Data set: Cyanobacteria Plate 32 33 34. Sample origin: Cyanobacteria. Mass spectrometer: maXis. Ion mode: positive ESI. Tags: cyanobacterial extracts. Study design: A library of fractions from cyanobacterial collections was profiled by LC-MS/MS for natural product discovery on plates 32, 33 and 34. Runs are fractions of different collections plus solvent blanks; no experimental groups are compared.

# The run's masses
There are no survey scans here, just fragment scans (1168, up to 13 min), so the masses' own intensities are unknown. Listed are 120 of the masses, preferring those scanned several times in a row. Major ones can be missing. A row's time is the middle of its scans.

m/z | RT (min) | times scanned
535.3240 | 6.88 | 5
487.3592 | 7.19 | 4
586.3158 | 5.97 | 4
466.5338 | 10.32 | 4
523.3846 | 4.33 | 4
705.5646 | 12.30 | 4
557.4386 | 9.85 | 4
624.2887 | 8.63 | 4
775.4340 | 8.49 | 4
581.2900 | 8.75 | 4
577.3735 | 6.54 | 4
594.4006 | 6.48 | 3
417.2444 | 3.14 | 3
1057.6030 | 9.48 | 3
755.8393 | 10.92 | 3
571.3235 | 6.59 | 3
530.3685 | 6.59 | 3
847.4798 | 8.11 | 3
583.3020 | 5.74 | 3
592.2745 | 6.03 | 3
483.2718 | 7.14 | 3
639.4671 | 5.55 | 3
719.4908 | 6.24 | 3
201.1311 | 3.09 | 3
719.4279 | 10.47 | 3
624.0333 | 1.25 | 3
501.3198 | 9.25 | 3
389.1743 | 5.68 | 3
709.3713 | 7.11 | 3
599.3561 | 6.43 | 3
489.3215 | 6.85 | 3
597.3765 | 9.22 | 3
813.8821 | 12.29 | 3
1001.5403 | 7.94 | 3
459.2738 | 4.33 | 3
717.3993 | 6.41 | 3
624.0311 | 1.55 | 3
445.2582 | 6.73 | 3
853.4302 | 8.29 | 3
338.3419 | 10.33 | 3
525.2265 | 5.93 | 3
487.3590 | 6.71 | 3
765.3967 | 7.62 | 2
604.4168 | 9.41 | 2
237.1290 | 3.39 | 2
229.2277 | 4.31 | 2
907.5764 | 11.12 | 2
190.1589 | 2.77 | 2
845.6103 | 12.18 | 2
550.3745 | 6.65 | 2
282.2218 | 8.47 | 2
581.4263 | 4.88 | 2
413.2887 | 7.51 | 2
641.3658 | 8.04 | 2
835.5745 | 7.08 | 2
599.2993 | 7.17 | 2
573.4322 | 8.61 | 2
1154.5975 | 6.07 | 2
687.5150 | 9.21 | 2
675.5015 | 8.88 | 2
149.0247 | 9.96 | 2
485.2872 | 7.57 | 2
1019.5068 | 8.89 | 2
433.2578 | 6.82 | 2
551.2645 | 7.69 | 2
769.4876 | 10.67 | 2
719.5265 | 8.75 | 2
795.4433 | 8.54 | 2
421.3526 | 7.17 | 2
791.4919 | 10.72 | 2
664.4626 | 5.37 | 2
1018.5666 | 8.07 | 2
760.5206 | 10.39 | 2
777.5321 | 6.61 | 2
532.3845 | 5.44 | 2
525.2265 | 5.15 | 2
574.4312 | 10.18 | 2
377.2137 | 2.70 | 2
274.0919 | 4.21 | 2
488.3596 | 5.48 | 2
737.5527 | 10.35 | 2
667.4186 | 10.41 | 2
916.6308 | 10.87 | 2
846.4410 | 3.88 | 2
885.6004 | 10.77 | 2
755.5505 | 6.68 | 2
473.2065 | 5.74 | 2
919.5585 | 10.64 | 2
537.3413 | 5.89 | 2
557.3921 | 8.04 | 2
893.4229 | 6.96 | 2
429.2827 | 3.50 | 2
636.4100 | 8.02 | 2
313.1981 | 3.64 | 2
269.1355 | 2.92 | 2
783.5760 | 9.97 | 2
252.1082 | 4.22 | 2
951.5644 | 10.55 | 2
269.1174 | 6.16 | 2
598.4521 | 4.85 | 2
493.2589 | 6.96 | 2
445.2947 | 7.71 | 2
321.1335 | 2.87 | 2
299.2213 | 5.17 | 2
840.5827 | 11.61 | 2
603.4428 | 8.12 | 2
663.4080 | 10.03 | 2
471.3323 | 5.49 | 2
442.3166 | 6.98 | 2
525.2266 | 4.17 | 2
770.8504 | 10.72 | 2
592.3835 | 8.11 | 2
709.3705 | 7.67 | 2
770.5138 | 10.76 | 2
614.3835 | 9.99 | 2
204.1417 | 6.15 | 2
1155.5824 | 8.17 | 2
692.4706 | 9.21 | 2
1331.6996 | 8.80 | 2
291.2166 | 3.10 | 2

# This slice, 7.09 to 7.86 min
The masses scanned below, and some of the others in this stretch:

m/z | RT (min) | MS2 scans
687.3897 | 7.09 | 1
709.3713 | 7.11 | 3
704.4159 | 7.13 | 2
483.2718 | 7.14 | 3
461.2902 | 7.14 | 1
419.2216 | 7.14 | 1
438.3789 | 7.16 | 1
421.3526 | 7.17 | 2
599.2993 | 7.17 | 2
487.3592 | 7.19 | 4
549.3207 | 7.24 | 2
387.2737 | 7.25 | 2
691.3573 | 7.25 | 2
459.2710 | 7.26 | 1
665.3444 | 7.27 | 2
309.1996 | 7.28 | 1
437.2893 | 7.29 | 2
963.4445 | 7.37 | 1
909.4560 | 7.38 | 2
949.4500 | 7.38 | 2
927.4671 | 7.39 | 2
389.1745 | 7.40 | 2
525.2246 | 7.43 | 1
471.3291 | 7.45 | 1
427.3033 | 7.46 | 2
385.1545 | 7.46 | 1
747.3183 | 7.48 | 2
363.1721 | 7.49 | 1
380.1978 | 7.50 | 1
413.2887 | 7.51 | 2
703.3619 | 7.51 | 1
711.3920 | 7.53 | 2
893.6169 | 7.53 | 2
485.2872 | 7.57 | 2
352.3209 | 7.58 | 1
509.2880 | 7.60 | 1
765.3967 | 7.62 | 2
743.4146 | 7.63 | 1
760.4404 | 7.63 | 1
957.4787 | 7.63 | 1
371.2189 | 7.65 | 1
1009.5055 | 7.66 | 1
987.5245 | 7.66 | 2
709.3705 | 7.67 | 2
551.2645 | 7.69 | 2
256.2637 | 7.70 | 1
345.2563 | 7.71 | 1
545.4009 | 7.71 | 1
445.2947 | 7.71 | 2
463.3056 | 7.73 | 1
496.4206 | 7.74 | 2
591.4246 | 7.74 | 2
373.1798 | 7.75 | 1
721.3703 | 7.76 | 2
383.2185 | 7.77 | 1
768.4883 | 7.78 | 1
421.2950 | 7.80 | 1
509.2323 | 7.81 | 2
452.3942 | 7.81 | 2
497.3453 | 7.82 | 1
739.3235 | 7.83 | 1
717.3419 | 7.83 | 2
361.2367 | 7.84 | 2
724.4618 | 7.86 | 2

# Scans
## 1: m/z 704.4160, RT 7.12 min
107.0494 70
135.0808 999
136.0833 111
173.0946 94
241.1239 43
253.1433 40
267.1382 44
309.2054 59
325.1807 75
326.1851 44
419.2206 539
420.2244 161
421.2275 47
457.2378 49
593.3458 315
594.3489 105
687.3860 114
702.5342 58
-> Losses from the precursor: NH3 to 687.3860. Fragments with one fitting formula: 107.0494 C7H7O+.

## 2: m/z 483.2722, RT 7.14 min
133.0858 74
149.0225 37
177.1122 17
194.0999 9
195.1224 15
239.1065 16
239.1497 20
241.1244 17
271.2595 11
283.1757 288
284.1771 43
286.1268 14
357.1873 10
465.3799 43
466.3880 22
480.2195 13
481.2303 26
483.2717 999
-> Composition C27H40NaO6+; not identified further. This ion alone may not settle the call.

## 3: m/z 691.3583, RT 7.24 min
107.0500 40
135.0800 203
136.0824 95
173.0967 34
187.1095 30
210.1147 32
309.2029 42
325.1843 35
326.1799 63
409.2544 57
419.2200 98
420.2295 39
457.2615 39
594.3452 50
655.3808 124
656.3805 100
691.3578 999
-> Losses from the precursor: HCl to 655.3808. Fragments with one fitting formula: 107.0500 C7H7O+.

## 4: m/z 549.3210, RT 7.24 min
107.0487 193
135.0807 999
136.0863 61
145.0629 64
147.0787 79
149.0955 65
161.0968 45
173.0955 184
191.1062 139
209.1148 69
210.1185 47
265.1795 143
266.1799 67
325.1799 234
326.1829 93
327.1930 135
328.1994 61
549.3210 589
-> Ion formula probably C34H45O6+.
Assigned peaks:
- 107.0487 C7H7O+
- 149.0955 C10H13O+
- 161.0968 C11H13O+
- 173.0955 C12H13O+
- 191.1062 C12H15O2+
- 265.1795 C16H25O3+
- 325.1799 C21H25O3+
- 327.1930 C21H27O3+
- 549.3210 precursor

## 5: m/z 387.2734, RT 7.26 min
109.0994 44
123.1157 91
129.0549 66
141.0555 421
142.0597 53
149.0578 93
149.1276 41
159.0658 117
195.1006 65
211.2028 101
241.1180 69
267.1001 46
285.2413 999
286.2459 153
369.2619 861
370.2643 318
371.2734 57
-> Ion formula probably C21H39O6+.
Assigned peaks:
- 123.1157 C9H15+
- 129.0549 C6H9O3+
- 141.0555 C7H9O3+
- 159.0658 C7H11O4+
- 195.1006 C11H15O3+
- 285.2413 C17H33O3+
- 369.2619 C21H37O5+ (loss of H2O)

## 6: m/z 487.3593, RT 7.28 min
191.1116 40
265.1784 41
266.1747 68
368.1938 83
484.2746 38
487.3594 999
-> Ion formula probably C25H52NaO7+. This ion alone may not settle the call.

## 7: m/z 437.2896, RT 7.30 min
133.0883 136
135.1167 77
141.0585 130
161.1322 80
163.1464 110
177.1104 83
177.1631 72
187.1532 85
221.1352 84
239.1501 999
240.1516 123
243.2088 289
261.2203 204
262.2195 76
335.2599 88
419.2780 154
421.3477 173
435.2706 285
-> Losses from the precursor: H2O to 419.2780. Fragments with one fitting formula: 161.1322 C12H17+, 135.1167 C10H15+.

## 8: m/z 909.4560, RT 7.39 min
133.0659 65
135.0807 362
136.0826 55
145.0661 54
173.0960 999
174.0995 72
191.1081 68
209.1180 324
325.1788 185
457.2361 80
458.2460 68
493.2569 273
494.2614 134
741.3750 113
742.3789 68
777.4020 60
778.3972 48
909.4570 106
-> Ion formula probably C57H65O10+.
Assigned peaks:
- 173.0960 C12H13O+
- 209.1180 C12H17O3+
- 325.1788 C21H25O3+
- 457.2361 C30H33O4+
- 493.2569 C30H37O6+
- 741.3750 C48H53O7+
- 777.4020 C48H57O9+
- 909.4570 precursor
Candidates for C57H64O10 [M+H]+, with the chance of each:
- CC(C)(c1ccc(OCC(O)COc2ccc(C(C)(C)c3ccc(OCC4CO4)cc3)cc2)cc1)c1ccc(OCC(O)COc2ccc(C(C)(C)c3ccc(OCC4CO4)cc3)cc2)cc1 0.34
- C#CCOc1ccc(C(C)(C)c2ccc(OCC(O)COc3ccc(C(C)(C)c4ccc(OCC(O)COc5ccc(C(C)(C)c6ccc(OCC(O)CO)cc6)cc5)cc4)cc3)cc2)cc1 (in silico) 0.03
- other 0.63

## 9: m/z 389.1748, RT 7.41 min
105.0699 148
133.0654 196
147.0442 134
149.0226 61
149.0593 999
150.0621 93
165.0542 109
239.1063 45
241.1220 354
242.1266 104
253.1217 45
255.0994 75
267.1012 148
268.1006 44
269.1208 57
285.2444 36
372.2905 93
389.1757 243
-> Ion formula probably C25H25O4+.
Assigned peaks:
- 105.0699 C8H9+
- 133.0654 C9H9O+
- 147.0442 C9H7O2+
- 149.0226 C8H5O3+
- 149.0593 C9H9O2+
- 165.0542 C9H9O3+
- 239.1063 C16H15O2+
- 241.1220 C16H17O2+
- 253.1217 C17H17O2+
- 267.1012 C17H15O3+
- 389.1757 precursor
Candidates for C25H26O5 [M+H-H2O]+, with the chance of each:
- Cc1cc(C=O)c(O)c(Cc2cc(C)cc(Cc3cc(C)cc(CO)c3O)c2O)c1 0.10
- other 0.90

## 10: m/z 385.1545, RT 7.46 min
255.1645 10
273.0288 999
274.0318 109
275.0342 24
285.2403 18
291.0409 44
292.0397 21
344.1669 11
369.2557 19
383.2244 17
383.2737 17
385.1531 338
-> Likely 2-Ethylhexyl diphenyl phosphate, CCCCC(CC)COP(=O)(Oc1ccccc1)Oc1ccccc1 (C20H27O4P, [M+Na]+). Class: Organic phosphoric acids and derivatives.
Assigned peaks:
- 273.0288 C12H11NaO4P+
- 385.1531 precursor
Candidates for C20H27O4P [M+Na]+, with the chance of each:
- 2-Ethylhexyl diphenyl phosphate, CCCCC(CC)COP(=O)(Oc1ccccc1)Oc1ccccc1 0.86
- other 0.14

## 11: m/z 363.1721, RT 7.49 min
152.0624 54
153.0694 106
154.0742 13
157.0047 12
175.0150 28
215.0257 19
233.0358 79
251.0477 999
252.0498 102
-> Elutes with scan 10, and the two masses fit one molecule, C20H27O4P, as [M+Na]+ there and [M+H]+ here. Likely 2-Ethylhexyl diphenyl phosphate, CCCCC(CC)COP(=O)(Oc1ccccc1)Oc1ccccc1 (C20H27O4P, [M+H]+). Class: Organic phosphoric acids and derivatives.
Assigned peaks:
- 153.0694 C12H9+
- 233.0358 C12H10O3P+ (piece *P(=O)(Oc1ccccc1)Oc1ccccc1)
- 251.0477 C12H12O4P+ (piece *OP(=O)(Oc1ccccc1)Oc1ccccc1)
Candidates for C20H27O4P [M+H]+, with the chance of each:
- 2-Ethylhexyl diphenyl phosphate, CCCCC(CC)COP(=O)(Oc1ccccc1)Oc1ccccc1 0.87
- octyl diphenyl phosphate, CCCCCCCCOP(=O)(Oc1ccccc1)Oc1ccccc1 0.04
- other 0.09

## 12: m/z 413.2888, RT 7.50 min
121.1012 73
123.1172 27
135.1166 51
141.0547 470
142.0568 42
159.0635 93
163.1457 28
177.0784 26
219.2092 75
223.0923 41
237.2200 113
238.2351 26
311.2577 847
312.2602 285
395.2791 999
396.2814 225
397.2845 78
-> Ion formula probably C23H41O6+.
Assigned peaks:
- 121.1012 C9H13+
- 135.1166 C10H15+
- 141.0547 C7H9O3+
- 219.2092 C16H27+
- 237.2200 C16H29O+
- 311.2577 C19H35O3+
- 395.2791 C23H39O5+ (loss of H2O)

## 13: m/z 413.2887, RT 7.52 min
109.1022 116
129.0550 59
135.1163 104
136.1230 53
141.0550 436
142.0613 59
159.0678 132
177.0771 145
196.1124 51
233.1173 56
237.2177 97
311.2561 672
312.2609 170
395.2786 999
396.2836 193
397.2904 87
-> Ion formula probably C23H41O6+.
Assigned peaks:
- 109.1022 C8H13+
- 129.0550 C6H9O3+
- 135.1163 C10H15+
- 141.0550 C7H9O3+
- 311.2561 C19H35O3+
- 395.2786 C23H39O5+ (loss of H2O)

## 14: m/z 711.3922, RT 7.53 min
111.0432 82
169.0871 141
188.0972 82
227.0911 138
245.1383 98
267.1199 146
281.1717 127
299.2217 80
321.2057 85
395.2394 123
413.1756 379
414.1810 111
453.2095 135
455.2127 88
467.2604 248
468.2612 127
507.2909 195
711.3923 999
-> Ion C35H60NaO13+, likely [M+Na]+ of C35H60O13; structure open.
Assigned peaks:
- 111.0432 C6H7O2+
- 227.0911 C11H15O5+
- 245.1383 C12H21O5+
- 267.1199 C12H20NaO5+
- 281.1717 C14H26NaO4+
- 299.2217 C17H31O4+
- 321.2057 C19H29O4+
- 395.2394 C20H36NaO6+
- 413.1756 C18H30NaO9+
- 467.2604 C23H40NaO8+
- 507.2909 C26H44NaO8+
- 711.3923 precursor

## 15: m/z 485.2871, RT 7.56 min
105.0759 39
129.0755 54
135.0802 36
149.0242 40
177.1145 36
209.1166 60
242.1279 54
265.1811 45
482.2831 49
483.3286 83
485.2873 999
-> Composition C27H42NaO6+; not identified further. This ion alone may not settle the call.

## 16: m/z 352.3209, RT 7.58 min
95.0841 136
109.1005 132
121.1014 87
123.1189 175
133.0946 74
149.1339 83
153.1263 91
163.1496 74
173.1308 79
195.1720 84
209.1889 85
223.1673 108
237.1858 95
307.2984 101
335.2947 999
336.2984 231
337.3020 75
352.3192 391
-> Composition C22H42NO2+; not identified further. A better scan would help confirm this.
Assigned peaks:
- 109.1005 C8H13+
- 121.1014 C9H13+
- 153.1263 C10H17O+
- 209.1889 C14H25O+
- 237.1858 C15H25O2+
- 307.2984 C21H39O+ (loss of CH3NO)
- 335.2947 C22H39O2+ (loss of NH3)
- 352.3192 precursor

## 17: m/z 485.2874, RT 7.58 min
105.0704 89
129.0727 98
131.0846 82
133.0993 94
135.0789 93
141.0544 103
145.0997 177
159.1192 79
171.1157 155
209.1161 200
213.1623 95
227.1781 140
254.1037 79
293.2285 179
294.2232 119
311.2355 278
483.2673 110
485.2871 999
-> Ion C27H42NaO6+, likely [M+Na]+ of C27H42O6; structure open. This ion alone may not settle the call.
Assigned peaks:
- 105.0704 C8H9+
- 131.0846 C10H11+
- 141.0544 C7H9O3+
- 171.1157 C13H15+
- 485.2871 precursor

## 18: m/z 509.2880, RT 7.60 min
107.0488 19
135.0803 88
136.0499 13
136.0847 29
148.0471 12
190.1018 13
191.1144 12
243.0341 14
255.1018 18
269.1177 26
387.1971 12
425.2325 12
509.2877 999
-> Ion formula probably C29H42NaO6+. A better scan would help confirm this.
Assigned peaks:
- 107.0488 C7H7O+
- 255.1018 C16H15O3+
- 269.1177 C17H17O3+
- 509.2877 precursor

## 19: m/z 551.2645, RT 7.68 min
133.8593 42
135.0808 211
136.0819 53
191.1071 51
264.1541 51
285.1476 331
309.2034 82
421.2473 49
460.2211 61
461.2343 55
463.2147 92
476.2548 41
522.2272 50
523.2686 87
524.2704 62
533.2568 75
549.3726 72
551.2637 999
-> Losses from the precursor: CO to 523.2686. Candidate ion formulas, none certain: C30H36FN4O5+ 0.10.

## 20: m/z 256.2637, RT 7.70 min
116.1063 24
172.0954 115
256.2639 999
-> Ion formula probably C16H34NO+.

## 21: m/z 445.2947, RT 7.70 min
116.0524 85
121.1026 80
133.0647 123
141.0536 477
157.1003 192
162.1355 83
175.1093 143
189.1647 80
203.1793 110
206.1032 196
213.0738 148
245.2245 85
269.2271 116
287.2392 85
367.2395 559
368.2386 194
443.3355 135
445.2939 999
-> Ion formula probably C27H41O5+. A better scan would help confirm this.

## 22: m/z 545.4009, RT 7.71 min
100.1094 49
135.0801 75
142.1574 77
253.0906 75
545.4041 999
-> Ion formula probably C28H58NaO8+. This ion alone may not settle the call.

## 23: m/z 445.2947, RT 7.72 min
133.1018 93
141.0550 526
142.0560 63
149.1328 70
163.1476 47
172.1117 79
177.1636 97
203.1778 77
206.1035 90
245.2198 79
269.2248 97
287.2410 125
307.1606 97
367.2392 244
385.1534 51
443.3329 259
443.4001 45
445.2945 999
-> Ion formula probably C27H41O5+.

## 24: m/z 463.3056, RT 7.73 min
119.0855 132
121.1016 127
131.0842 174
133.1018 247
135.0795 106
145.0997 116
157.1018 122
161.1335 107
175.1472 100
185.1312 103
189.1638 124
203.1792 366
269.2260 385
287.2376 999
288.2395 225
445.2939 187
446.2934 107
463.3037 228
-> Ion formula probably C27H43O6+.
Assigned peaks:
- 119.0855 C9H11+
- 121.1016 C9H13+
- 133.1018 C10H13+
- 157.1018 C12H13+
- 175.1472 C13H19+
- 185.1312 C14H17+
- 189.1638 C14H21+
- 203.1792 C15H23+
- 269.2260 C20H29+
- 287.2376 C20H31O+
- 445.2939 C27H41O5+ (loss of H2O)
- 463.3037 precursor

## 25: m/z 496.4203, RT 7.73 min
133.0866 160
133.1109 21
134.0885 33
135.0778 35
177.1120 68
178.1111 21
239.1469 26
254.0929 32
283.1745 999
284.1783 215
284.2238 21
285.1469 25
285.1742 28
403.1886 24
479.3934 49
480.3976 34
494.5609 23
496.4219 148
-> Ion C26H58NO7+, likely [M+NH4]+ of C26H54O7; structure open. A better scan would help confirm this.
Assigned peaks:
- 283.1745 C12H27O7+
- 479.3934 C26H55O7+ (loss of NH3)
- 496.4219 precursor
Candidates for C26H54O7 [M+NH4]+, with the chance of each:
- 3,6,9,12,15,18-Hexaoxadotriacontan-1-ol, CCCCCCCCCCCCCCOCCOCCOCCOCCOCCOCCO 0.33
- other 0.67

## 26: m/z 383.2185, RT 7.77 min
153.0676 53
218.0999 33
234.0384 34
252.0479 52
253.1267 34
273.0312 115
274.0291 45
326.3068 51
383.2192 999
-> Composition C22H32NaO4+; not identified further. This ion alone may not settle the call.

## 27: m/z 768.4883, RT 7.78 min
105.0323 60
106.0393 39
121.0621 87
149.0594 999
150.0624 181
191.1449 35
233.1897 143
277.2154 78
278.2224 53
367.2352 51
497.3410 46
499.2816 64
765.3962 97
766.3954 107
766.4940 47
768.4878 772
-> Ion formula probably C41H70NO12+. This ion alone may not settle the call.
Assigned peaks:
- 149.0594 C9H9O2+
- 233.1897 C16H25O+
- 277.2154 C18H29O2+
- 768.4878 precursor

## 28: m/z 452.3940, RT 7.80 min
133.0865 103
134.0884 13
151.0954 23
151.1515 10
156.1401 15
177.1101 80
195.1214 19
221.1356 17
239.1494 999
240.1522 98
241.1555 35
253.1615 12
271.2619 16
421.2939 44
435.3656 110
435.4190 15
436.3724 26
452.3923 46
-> Tentatively CCCCCCCCCCCCCCOCCOCCOCCOCCOCCO or a related isomer (C24H50O6, [M+NH4]+). Class: Organooxygen compounds.
Assigned peaks:
- 239.1494 C10H23O6+
- 435.3656 C24H51O6+ (loss of NH3)
- 452.3923 precursor
Candidates for C24H50O6 [M+NH4]+, with the chance of each:
- CCCCCCCCCCCCCCOCCOCCOCCOCCOCCO 0.43
- CCCCCCCCCCCCC(C)OCCOCCOCCOCCOCCO (in silico) 0.05
- other 0.52

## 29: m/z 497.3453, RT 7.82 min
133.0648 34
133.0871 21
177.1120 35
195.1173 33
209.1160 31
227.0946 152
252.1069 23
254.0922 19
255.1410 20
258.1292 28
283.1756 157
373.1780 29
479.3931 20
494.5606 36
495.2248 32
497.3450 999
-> Composition C26H50NaO7+; not identified further. This ion alone may not settle the call.

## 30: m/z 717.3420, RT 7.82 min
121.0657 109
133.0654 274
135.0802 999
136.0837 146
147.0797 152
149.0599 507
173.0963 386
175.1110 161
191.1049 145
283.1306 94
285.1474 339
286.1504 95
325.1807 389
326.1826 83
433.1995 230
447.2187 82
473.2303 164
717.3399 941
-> Fragments with one fitting formula: 121.0657 C8H9O+.

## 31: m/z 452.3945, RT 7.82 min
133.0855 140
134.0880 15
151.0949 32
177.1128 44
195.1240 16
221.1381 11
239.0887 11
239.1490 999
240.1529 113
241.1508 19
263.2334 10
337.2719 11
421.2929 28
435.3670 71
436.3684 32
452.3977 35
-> Tentatively CCCCCCCCCCCCCCOCCOCCOCCOCCOCCO or a related isomer (C24H50O6, [M+NH4]+). Class: Organooxygen compounds.
Assigned peaks:
- 239.1490 C10H23O6+
- 435.3670 C24H51O6+ (loss of NH3)
- 452.3977 precursor
Candidates for C24H50O6 [M+NH4]+, with the chance of each:
- CCCCCCCCCCCCCCOCCOCCOCCOCCOCCO 0.43
- CCCCCCCCCCCCC(C)OCCOCCOCCOCCOCCO (in silico) 0.05
- other 0.52

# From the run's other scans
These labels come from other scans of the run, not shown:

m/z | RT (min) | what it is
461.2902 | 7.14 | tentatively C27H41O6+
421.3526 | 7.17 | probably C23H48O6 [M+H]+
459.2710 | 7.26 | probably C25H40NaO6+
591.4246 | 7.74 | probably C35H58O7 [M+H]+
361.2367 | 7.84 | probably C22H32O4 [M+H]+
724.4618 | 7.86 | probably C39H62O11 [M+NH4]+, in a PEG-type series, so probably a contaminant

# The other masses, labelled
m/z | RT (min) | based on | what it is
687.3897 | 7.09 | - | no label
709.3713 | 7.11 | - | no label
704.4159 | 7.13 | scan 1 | no label
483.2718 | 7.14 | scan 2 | probably C27H40NaO6+
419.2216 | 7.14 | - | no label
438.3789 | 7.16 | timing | probably [M+NH4]+ of the molecule that gives 421.3526 (C23H48O6)
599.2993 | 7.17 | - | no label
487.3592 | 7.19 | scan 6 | tentatively C25H52NaO7+, in a PEG-type series, so probably a contaminant
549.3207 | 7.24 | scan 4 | tentatively C34H45O6+
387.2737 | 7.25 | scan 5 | tentatively C21H39O6+
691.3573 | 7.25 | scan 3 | no label
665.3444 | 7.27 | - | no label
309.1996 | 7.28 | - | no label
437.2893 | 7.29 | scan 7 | no label
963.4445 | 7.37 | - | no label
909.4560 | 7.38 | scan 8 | tentatively C57H65O10+
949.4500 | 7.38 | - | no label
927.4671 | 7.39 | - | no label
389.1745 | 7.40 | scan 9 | tentatively C25H25O4+
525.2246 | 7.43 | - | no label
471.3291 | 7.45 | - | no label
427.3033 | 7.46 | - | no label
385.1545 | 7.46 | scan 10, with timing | probably [M+Na]+ of the molecule that gives 363.1721 (likely 2-Ethylhexyl diphenyl phosphate), usually a lab contaminant
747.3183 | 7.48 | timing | probably [2M+Na]+ of the molecule that gives 363.1721 (likely 2-Ethylhexyl diphenyl phosphate), usually a lab contaminant
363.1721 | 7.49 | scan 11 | likely 2-Ethylhexyl diphenyl phosphate, C20H27O4P [M+H]+, usually a lab contaminant
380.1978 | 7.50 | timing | probably [M+NH4]+ of the molecule that gives 363.1721 (likely 2-Ethylhexyl diphenyl phosphate), usually a lab contaminant
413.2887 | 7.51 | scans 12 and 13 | tentatively C23H41O6+
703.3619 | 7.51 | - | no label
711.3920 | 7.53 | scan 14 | probably C35H60O13 [M+Na]+
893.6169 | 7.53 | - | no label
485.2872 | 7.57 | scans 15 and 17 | probably C27H42O6 [M+Na]+
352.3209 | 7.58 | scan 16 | probably C22H42NO2+
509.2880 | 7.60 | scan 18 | tentatively C29H42NaO6+
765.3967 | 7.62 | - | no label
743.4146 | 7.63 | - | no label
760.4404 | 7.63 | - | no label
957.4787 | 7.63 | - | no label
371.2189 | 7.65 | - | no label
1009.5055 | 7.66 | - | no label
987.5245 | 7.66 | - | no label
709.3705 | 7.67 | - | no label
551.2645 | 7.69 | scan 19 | no label
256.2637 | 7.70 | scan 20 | tentatively C16H34NO+
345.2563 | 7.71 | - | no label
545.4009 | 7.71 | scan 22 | tentatively C28H58NaO8+
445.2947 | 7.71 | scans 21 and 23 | tentatively C27H41O5+
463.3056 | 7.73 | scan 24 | tentatively C27H43O6+
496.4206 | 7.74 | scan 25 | probably C26H54O7 [M+NH4]+
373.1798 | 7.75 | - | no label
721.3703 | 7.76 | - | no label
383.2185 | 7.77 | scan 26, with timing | probably [M+Na]+ of the molecule that gives 361.2367 (C22H32O4)
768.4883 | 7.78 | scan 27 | tentatively C41H70NO12+, in a PEG-type series, so probably a contaminant
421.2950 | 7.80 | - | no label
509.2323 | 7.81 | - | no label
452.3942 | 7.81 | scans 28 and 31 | tentatively CCCCCCCCCCCCCCOCCOCCOCCOCCOCCO or an isomer, C24H50O6 [M+NH4]+, usually a lab contaminant
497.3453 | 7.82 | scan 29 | probably C26H50NaO7+
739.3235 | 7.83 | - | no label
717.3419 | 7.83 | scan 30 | no label

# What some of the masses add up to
- At 7.17 min, 2 masses probably come from one molecule, C23H48O6: 421.3526 [M+H]+ and 438.3789 [M+NH4]+.
- At 7.49 min, 4 masses probably come from one molecule, likely 2-Ethylhexyl diphenyl phosphate (C20H27O4P), usually a lab contaminant: 363.1721 [M+H]+, 385.1545 [M+Na]+, 380.1978 [M+NH4]+ and 747.3183 [2M+Na]+.
- At 7.84 min, 2 masses probably come from one molecule, C22H32O4: 361.2367 [M+H]+ and 383.2185 [M+Na]+.